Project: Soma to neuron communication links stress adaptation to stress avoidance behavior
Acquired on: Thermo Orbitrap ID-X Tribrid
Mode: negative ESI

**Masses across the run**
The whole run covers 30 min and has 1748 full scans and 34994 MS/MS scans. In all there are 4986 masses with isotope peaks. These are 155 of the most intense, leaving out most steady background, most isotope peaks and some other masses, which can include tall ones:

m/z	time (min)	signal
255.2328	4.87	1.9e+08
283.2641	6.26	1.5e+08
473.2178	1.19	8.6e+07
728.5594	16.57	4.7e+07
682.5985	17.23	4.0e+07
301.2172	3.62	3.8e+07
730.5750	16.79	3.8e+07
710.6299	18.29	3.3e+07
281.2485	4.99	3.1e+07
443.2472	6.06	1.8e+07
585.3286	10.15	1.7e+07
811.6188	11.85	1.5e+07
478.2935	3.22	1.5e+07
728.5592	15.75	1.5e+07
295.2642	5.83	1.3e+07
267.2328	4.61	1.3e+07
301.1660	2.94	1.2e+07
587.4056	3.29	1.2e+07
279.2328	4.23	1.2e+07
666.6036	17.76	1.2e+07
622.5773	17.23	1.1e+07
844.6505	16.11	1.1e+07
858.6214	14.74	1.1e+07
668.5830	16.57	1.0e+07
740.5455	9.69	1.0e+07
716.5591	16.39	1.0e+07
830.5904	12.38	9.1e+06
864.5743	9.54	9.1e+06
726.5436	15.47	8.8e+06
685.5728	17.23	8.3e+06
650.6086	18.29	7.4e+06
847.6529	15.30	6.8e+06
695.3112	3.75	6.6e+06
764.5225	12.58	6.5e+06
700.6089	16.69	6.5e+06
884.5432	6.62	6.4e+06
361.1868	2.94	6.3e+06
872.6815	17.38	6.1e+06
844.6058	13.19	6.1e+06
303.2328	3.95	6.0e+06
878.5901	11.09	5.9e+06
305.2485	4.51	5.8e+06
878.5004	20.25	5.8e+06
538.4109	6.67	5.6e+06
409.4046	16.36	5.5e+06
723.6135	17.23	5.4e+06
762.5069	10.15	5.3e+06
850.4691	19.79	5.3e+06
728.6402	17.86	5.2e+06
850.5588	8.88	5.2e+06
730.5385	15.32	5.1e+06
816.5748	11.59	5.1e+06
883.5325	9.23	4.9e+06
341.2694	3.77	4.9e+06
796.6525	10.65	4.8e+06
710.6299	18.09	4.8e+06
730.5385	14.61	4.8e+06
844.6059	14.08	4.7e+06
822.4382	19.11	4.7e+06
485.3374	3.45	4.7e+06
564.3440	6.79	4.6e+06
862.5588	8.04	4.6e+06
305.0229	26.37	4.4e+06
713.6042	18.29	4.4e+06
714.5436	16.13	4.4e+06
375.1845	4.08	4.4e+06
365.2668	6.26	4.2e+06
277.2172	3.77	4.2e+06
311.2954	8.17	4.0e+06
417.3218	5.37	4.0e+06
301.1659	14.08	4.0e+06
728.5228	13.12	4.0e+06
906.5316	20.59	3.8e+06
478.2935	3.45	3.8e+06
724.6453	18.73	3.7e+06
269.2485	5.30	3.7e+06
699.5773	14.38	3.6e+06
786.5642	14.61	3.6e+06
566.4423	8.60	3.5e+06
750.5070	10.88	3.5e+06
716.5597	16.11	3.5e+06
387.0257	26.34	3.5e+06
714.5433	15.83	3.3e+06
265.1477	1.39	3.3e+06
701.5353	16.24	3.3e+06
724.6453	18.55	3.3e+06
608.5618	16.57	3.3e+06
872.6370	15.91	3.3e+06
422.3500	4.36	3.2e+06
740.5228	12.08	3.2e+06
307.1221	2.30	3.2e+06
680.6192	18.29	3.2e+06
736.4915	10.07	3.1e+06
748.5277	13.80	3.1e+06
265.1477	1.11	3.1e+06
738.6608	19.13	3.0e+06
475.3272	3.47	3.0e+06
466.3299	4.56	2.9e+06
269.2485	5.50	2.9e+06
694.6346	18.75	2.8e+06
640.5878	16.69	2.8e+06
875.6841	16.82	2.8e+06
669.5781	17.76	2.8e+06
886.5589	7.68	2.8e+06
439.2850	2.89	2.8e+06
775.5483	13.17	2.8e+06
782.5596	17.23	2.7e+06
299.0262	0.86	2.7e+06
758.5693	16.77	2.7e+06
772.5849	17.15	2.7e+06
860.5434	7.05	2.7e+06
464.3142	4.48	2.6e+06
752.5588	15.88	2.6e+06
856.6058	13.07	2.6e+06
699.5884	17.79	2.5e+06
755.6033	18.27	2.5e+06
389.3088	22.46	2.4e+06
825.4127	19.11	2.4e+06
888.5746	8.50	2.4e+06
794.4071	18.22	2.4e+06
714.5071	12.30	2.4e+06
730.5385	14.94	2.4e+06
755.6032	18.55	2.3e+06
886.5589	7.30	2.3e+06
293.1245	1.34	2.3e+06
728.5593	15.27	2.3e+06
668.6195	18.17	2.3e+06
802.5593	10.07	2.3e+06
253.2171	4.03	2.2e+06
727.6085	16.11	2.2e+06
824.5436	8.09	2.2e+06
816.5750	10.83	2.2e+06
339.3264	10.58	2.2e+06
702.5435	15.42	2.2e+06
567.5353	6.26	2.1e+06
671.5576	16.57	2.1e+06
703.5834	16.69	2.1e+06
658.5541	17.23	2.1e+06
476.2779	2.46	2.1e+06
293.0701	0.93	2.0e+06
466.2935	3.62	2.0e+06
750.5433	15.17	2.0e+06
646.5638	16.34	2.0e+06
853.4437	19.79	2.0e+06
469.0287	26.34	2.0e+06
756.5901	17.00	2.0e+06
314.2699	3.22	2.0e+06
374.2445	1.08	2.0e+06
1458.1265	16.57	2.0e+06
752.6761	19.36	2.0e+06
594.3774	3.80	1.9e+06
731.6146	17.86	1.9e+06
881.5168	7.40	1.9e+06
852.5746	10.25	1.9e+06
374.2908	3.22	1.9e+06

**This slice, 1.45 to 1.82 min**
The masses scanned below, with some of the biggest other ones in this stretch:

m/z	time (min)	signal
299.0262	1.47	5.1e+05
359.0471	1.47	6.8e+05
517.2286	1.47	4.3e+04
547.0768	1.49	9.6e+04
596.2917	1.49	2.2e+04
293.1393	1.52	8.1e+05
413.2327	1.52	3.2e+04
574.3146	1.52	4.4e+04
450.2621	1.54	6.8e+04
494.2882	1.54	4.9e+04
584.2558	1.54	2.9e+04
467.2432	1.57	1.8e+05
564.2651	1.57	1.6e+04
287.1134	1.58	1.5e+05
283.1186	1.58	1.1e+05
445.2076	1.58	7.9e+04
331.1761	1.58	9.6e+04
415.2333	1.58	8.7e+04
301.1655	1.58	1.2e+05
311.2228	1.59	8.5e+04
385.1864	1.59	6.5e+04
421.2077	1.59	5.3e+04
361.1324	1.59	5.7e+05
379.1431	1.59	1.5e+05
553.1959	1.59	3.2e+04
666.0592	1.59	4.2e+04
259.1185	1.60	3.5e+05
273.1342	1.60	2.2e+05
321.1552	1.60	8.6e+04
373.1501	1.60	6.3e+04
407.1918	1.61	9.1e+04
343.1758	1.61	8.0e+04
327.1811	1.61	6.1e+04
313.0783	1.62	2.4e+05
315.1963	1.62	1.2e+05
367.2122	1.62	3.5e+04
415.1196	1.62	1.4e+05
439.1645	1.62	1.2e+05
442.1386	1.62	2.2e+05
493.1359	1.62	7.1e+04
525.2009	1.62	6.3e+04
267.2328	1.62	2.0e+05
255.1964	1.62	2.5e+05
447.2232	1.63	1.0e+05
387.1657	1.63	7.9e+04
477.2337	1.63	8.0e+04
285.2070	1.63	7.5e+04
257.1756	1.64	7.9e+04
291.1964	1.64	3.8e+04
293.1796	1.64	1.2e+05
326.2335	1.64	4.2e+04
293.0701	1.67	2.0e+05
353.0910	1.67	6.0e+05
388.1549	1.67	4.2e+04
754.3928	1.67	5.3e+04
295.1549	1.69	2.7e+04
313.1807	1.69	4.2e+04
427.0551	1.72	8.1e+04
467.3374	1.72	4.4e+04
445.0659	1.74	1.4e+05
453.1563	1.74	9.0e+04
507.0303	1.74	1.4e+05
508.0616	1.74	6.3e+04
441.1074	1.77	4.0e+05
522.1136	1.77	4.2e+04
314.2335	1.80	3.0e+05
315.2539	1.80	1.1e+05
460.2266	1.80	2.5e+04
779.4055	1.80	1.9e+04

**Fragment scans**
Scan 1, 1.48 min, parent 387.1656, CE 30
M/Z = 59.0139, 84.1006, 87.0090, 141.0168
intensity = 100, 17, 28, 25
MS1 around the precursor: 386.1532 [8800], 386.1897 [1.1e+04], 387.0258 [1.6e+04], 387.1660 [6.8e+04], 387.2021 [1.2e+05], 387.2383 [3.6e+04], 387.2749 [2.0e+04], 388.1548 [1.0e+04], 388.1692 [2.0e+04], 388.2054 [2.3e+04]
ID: Ion formula probably C18H27O9-. The spectrum may be mixed.
Fragment ions: 59.0139 C2H3O2-; 87.0090 C3H3O3-

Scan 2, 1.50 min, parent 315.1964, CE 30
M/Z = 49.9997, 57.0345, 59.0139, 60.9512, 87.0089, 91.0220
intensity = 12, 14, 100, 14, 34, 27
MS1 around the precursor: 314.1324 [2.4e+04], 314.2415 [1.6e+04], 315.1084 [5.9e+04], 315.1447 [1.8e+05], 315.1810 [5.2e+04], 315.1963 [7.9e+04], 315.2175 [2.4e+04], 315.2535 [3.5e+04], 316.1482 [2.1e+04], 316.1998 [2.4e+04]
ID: The ion is C20H27O3-. This scan alone may not settle the call. The spectrum may be mixed.
Fragment ions: 57.0345 C3H5O-; 59.0139 C2H3O2-; 87.0089 C3H3O3-

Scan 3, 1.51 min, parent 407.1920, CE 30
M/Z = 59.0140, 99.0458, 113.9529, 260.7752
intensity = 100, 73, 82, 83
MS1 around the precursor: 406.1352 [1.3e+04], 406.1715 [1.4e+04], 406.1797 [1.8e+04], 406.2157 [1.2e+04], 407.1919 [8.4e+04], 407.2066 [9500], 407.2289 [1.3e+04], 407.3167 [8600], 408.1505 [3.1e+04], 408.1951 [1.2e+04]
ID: The ion is C18H31O10-. This scan alone may not settle the call.
Fragment ions: 59.0140 C2H3O2-; 99.0458 C5H7O2-

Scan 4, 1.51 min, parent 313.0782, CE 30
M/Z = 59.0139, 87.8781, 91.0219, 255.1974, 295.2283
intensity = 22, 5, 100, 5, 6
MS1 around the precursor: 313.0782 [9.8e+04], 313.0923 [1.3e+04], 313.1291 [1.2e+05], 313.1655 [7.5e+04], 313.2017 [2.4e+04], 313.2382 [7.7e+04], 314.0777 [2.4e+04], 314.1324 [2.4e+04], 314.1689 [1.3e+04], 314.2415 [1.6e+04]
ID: Formula candidates: C11H21O6S2- 0.73. Top candidate: [M-H]- of C11H22O6S2. Assuming C11H21O6S2-: assigned ions: 91.0219 C3H7OS-, 59.0139 C2H3O2-. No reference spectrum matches. The spectrum may be mixed.

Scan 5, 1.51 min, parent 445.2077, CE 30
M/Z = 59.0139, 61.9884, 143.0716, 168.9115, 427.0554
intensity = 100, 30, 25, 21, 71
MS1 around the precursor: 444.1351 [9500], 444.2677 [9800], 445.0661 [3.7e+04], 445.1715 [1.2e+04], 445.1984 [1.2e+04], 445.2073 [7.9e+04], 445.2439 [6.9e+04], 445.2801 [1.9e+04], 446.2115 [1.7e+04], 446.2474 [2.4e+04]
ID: Ion formula probably C21H33O10-. This ion alone may not settle the call. The spectrum may be mixed.
Fragment ions: 59.0139 C2H3O2-; 143.0716 C7H11O3-

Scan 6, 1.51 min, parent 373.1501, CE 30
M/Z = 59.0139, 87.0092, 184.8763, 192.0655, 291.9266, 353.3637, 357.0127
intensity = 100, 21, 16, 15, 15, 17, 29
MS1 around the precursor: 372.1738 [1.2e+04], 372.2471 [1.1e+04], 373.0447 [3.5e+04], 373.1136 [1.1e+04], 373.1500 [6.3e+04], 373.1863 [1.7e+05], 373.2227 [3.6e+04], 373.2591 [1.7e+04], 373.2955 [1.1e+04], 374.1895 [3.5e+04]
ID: Ion formula probably C17H25O9-. This scan alone may not settle the call. The spectrum may be mixed.
Fragment ions: 59.0139 C2H3O2-; 87.0092 C3H3O3-

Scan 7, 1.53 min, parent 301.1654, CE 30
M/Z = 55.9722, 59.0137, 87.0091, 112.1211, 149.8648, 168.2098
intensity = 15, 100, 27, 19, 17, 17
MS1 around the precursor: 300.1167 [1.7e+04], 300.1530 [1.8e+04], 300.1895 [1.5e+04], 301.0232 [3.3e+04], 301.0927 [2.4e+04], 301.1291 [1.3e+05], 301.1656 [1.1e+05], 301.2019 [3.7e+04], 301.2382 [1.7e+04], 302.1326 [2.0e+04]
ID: The ion is C15H25O6-.
Fragment ions: 59.0137 C2H3O2-; 87.0091 C3H3O3-

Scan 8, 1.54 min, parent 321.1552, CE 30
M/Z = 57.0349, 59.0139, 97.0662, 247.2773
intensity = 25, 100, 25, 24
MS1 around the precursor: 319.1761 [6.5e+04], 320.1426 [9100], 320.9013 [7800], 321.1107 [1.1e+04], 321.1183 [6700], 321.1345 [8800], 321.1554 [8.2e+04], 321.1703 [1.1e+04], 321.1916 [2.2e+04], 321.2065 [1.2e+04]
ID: The ion is C14H25O8-.
Fragment ions: 57.0349 C3H5O-; 59.0139 C2H3O2-; 97.0662 C6H9O-

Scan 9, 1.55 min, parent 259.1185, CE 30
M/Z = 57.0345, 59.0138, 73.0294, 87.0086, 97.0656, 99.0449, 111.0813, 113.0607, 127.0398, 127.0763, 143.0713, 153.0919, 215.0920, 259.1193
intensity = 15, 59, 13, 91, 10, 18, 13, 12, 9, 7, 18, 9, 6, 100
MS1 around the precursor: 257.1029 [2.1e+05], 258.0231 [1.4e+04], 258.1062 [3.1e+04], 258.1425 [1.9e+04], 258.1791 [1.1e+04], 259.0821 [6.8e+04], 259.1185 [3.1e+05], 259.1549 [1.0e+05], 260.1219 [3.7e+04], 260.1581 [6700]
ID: The ion is C12H19O6-.
Fragment ions: 57.0345 C3H5O-; 59.0138 C2H3O2-; 73.0294 C3H5O2-; 87.0086 C3H3O3-; 97.0656 C6H9O-; 99.0449 C5H7O2-; 111.0813 C7H11O-; 113.0607 C6H9O2-; 127.0398 C6H7O3-; 127.0763 C7H11O2-; 143.0713 C7H11O3-; 153.0919 C9H13O2-; 215.0920 C10H15O5-; 259.1193 C12H19O6- precursor

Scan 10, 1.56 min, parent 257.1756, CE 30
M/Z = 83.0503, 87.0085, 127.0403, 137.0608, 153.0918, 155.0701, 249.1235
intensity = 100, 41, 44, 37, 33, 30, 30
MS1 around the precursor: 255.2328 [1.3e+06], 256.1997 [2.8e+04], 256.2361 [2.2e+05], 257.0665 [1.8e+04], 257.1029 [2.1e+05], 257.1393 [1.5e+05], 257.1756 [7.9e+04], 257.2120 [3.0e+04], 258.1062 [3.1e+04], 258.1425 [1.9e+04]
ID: The ion is C14H25O4-.
Fragment ions: 83.0503 C5H7O-; 87.0085 C3H3O3-; 127.0403 C6H7O3-; 137.0608 C8H9O2-; 153.0918 C9H13O2-

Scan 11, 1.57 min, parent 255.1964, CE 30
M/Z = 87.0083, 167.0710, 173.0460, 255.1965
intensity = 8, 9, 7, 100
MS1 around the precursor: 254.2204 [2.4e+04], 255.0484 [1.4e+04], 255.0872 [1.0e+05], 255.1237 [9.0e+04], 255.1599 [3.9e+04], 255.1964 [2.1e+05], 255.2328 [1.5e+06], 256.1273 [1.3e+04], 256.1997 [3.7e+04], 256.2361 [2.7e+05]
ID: The ion is C15H27O3-. This scan alone may not settle the call. The spectrum may be mixed.

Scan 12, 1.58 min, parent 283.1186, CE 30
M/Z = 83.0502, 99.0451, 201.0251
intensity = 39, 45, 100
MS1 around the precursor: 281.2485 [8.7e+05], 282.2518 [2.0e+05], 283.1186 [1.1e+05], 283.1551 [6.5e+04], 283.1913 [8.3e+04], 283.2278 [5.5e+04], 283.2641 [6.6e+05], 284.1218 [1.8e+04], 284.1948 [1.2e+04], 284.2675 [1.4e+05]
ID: Ion formula probably C14H19O6-. This scan alone may not settle the call. The spectrum may be mixed.

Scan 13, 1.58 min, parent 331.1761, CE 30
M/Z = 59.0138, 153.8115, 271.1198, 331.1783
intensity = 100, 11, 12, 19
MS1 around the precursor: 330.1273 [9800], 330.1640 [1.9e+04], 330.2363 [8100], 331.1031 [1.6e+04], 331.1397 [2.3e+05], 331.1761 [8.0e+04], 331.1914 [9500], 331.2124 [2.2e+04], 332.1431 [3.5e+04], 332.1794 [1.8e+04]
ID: Ion formula probably C16H27O7-. The spectrum may be mixed.
Fragment ions: 59.0138 C2H3O2-; 331.1783 C16H27O7- precursor

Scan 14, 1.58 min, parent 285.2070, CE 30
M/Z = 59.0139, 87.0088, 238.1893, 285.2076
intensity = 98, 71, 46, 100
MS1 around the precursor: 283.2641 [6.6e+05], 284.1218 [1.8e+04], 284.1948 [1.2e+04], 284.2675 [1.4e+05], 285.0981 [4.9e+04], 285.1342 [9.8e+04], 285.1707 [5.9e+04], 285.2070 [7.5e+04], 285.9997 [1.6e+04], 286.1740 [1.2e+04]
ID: The ion is C16H29O4-.
Fragment ions: 59.0139 C2H3O2-; 87.0088 C3H3O3-; 285.2076 C16H29O4- precursor

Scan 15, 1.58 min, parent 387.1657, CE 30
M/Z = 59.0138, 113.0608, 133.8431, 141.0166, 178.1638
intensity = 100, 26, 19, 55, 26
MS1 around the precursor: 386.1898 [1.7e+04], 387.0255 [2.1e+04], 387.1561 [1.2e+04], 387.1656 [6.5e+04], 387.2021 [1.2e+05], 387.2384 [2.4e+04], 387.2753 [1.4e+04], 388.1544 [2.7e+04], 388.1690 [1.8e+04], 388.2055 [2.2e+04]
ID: Ion formula probably C18H27O9-. The spectrum may be mixed.
Fragment ions: 59.0138 C2H3O2-; 113.0608 C6H9O2-

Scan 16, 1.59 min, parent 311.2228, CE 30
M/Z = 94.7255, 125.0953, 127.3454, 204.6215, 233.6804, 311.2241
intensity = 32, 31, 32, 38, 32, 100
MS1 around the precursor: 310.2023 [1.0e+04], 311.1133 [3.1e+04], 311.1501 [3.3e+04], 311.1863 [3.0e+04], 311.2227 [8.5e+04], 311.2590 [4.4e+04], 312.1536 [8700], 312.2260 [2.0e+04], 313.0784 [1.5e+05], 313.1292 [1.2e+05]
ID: Ion formula probably C18H31O4-. This scan alone may not settle the call. The spectrum may be mixed.

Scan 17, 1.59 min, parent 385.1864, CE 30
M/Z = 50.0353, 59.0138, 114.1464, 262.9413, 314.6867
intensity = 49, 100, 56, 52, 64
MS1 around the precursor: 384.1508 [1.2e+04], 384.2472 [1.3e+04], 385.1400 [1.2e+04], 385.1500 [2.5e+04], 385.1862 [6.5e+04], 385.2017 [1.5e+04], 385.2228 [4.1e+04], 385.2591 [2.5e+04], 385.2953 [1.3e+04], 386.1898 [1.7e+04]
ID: Ion formula probably C19H29O8-. This scan alone may not settle the call. Some main peaks are unassigned, so the spectrum may be mixed. The spectrum may be mixed.

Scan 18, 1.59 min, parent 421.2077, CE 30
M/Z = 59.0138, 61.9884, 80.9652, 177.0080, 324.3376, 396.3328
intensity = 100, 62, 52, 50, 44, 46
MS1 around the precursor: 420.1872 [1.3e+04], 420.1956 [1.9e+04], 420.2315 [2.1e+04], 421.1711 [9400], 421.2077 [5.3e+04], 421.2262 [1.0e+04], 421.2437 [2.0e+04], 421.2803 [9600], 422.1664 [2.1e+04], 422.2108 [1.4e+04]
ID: The ion is C19H33O10-. This scan alone may not settle the call. Some main peaks are unassigned, so the spectrum may be mixed. The spectrum may be mixed.

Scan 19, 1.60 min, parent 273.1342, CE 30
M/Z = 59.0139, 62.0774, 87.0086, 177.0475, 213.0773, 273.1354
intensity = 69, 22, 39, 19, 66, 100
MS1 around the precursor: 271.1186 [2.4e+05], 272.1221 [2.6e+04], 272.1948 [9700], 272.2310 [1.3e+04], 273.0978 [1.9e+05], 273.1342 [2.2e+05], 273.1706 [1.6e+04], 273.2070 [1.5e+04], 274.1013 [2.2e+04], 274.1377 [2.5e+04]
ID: Ion formula probably C13H21O6-. The spectrum may be mixed.
Fragment ions: 59.0139 C2H3O2-; 87.0086 C3H3O3-; 213.0773 C10H13O5-; 273.1354 C13H21O6- precursor

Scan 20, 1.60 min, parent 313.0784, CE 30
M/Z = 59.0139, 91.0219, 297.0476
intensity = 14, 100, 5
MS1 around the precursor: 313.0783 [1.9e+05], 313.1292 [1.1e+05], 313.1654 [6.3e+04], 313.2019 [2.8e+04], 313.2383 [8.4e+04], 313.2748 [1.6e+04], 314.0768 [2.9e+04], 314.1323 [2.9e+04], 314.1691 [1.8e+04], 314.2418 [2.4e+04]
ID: Formula candidates: C11H21O6S2- 0.78. Top candidate: [M-H]- of C11H22O6S2. Assuming C11H21O6S2-: assigned product ions: 297.0476 C10H17O6S2-, 91.0219 C3H7OS-, 59.0139 C2H3O2-. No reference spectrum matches. The spectrum may be mixed.

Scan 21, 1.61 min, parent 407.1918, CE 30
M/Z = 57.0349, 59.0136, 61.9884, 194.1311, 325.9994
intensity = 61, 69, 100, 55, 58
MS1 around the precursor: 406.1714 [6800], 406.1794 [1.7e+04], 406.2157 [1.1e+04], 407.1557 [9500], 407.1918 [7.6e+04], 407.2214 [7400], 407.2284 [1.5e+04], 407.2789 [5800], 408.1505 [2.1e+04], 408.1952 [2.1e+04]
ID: Ion formula probably C18H31O10-. This scan alone may not settle the call.
Fragment ions: 57.0349 C3H5O-; 59.0136 C2H3O2-; 194.1311 C12H18O2-•

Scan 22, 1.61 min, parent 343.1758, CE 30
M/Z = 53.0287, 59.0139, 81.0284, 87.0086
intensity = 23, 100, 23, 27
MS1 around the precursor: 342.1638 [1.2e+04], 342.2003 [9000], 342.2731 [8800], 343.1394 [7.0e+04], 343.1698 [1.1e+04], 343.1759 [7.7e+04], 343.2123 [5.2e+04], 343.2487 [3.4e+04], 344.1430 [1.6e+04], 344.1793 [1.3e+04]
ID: The ion is C17H27O7-.
Fragment ions: 59.0139 C2H3O2-; 87.0086 C3H3O3-

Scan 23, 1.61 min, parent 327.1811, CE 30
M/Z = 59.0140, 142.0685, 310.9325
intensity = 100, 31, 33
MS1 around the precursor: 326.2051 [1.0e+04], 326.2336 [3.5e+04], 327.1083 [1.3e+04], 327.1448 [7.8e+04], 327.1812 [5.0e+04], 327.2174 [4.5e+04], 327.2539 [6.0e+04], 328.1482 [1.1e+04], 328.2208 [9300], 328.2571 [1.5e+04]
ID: Ion formula probably C17H27O6-. The spectrum may be mixed.
Fragment ions: 59.0140 C2H3O2-

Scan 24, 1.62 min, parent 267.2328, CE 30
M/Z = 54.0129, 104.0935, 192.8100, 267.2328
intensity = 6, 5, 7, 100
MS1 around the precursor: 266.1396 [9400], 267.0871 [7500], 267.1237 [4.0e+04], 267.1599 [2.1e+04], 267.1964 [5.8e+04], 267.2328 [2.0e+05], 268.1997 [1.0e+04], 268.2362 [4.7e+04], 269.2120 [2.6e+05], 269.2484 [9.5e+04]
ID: The ion is C17H31O2-. This scan alone may not settle the call.

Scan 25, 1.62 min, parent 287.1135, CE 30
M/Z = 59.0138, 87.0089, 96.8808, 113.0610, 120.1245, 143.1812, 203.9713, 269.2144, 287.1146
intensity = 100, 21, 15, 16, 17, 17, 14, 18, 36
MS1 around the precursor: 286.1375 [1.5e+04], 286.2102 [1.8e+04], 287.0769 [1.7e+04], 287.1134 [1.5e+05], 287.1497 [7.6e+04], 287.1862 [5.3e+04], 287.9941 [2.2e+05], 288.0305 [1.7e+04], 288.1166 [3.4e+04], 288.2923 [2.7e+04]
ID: The ion is C13H19O7-. This scan alone may not settle the call. The spectrum may be mixed.
Fragment ions: 59.0138 C2H3O2-; 87.0089 C3H3O3-; 113.0610 C6H9O2-; 287.1146 C13H19O7- precursor

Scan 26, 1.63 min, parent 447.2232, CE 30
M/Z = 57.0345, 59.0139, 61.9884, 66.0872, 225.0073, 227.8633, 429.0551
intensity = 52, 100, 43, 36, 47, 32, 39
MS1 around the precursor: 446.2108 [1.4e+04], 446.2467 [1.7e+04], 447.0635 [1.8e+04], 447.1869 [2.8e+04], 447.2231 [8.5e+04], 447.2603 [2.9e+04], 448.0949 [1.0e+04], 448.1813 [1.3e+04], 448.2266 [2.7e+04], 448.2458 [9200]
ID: Ion formula probably C21H35O10-. This scan alone may not settle the call. Some main peaks are unassigned, so the spectrum may be mixed. The spectrum may be mixed.

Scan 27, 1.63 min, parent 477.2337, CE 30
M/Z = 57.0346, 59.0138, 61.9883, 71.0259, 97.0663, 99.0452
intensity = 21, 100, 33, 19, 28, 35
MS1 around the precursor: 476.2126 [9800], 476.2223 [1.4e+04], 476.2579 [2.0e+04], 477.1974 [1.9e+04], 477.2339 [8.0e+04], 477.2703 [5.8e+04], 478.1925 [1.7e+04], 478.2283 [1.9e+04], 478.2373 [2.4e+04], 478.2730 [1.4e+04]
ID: Ion formula probably C22H37O11-. The spectrum may be mixed.
Fragment ions: 57.0346 C3H5O-; 59.0138 C2H3O2-; 97.0663 C6H9O-; 99.0452 C5H7O2-

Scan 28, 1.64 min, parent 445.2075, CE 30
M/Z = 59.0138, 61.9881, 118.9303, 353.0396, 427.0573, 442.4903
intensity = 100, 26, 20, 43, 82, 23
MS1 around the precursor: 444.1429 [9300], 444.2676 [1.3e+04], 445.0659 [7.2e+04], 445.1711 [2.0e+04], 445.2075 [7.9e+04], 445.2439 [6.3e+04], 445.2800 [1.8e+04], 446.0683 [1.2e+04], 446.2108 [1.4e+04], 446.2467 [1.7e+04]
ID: Ion formula probably C21H33O10-. This ion alone may not settle the call. Some main peaks are unassigned, so the spectrum may be mixed. The spectrum may be mixed.

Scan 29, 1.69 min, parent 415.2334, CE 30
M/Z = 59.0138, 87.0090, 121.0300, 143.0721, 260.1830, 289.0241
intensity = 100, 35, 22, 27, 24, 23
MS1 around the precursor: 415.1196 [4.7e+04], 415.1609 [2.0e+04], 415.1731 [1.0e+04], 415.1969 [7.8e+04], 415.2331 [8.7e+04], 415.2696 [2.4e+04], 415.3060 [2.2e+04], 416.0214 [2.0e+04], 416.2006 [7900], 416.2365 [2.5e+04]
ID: The ion is C21H35O8-.
Fragment ions: 59.0138 C2H3O2-; 87.0090 C3H3O3-; 121.0300 C7H5O2-; 143.0721 C7H11O3-

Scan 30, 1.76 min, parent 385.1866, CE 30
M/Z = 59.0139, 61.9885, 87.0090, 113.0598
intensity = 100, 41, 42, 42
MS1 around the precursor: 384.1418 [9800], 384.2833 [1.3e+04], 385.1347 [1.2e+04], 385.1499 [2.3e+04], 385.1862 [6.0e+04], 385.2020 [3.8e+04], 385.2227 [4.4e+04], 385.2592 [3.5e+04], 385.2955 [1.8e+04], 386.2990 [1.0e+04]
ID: The ion is C19H29O8-.
Fragment ions: 59.0139 C2H3O2-; 87.0090 C3H3O3-; 113.0598 C6H9O2-

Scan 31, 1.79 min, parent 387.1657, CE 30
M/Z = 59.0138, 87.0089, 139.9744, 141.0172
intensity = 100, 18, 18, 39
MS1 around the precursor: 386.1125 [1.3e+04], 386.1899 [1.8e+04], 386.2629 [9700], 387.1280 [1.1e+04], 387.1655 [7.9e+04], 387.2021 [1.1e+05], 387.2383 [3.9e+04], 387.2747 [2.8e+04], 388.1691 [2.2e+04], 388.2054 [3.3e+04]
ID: Ion formula probably C18H27O9-. The spectrum may be mixed.
Fragment ions: 59.0138 C2H3O2-; 87.0089 C3H3O3-

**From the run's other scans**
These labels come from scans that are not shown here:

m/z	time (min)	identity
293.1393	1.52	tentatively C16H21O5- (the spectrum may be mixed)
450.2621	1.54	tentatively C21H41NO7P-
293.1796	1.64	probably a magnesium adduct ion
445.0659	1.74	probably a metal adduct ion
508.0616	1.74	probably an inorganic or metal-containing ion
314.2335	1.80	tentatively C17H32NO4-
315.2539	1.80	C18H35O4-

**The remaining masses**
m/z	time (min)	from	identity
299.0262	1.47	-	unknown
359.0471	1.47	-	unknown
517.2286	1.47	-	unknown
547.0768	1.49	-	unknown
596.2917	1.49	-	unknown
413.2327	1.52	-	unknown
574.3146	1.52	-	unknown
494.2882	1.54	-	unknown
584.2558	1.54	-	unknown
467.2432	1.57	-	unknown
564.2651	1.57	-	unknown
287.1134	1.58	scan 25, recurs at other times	probably C13H19O7- (the spectrum may be mixed) (perhaps background, or a peak's tail)
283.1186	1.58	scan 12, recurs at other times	tentatively C14H19O6- (the spectrum may be mixed) (perhaps background, or a peak's tail)
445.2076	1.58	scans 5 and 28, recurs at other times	tentatively C21H33O10- (the spectrum may be mixed) (perhaps background, or a peak's tail)
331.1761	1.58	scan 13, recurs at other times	tentatively C16H27O7- (the spectrum may be mixed) (perhaps background, or a peak's tail)
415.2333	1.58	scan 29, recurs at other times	C21H35O8- (perhaps background, or a peak's tail)
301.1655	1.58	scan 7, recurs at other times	C15H25O6- (perhaps background, or a peak's tail)
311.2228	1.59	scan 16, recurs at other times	tentatively C18H31O4- (the spectrum may be mixed) (perhaps background, or a peak's tail)
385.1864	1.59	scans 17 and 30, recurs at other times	tentatively C19H29O8- (the spectrum may be mixed) (perhaps background, or a peak's tail)
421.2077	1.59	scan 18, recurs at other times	probably C19H33O10- (the spectrum may be mixed) (perhaps background, or a peak's tail)
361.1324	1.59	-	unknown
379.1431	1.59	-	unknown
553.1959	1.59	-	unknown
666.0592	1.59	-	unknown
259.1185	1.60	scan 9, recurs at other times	C12H19O6- (perhaps background, or a peak's tail)
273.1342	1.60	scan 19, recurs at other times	tentatively C13H21O6- (the spectrum may be mixed) (perhaps background, or a peak's tail)
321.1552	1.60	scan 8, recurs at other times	C14H25O8- (perhaps background, or a peak's tail)
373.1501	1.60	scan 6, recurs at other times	tentatively C17H25O9- (the spectrum may be mixed) (perhaps background, or a peak's tail)
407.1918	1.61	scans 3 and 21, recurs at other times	probably C18H31O10- (perhaps background, or a peak's tail)
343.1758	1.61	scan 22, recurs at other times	C17H27O7- (perhaps background, or a peak's tail)
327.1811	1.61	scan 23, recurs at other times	tentatively C17H27O6- (the spectrum may be mixed) (perhaps background, or a peak's tail)
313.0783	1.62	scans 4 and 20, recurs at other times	unknown (perhaps background, or a peak's tail)
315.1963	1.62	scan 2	probably C20H27O3- (the spectrum may be mixed)
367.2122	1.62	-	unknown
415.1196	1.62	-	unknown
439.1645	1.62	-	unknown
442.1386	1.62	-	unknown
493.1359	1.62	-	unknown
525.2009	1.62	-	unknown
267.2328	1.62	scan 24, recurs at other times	probably C17H31O2- (perhaps background, or a peak's tail)
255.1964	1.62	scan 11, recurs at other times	probably C15H27O3- (the spectrum may be mixed) (perhaps background, or a peak's tail)
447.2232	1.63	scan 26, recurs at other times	tentatively C21H35O10- (the spectrum may be mixed) (perhaps background, or a peak's tail)
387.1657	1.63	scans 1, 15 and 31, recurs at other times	tentatively C18H27O9- (the spectrum may be mixed) (perhaps background, or a peak's tail)
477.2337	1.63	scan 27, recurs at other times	tentatively C22H37O11- (the spectrum may be mixed) (perhaps background, or a peak's tail)
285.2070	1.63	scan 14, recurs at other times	C16H29O4- (perhaps background, or a peak's tail)
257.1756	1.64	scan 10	C14H25O4-
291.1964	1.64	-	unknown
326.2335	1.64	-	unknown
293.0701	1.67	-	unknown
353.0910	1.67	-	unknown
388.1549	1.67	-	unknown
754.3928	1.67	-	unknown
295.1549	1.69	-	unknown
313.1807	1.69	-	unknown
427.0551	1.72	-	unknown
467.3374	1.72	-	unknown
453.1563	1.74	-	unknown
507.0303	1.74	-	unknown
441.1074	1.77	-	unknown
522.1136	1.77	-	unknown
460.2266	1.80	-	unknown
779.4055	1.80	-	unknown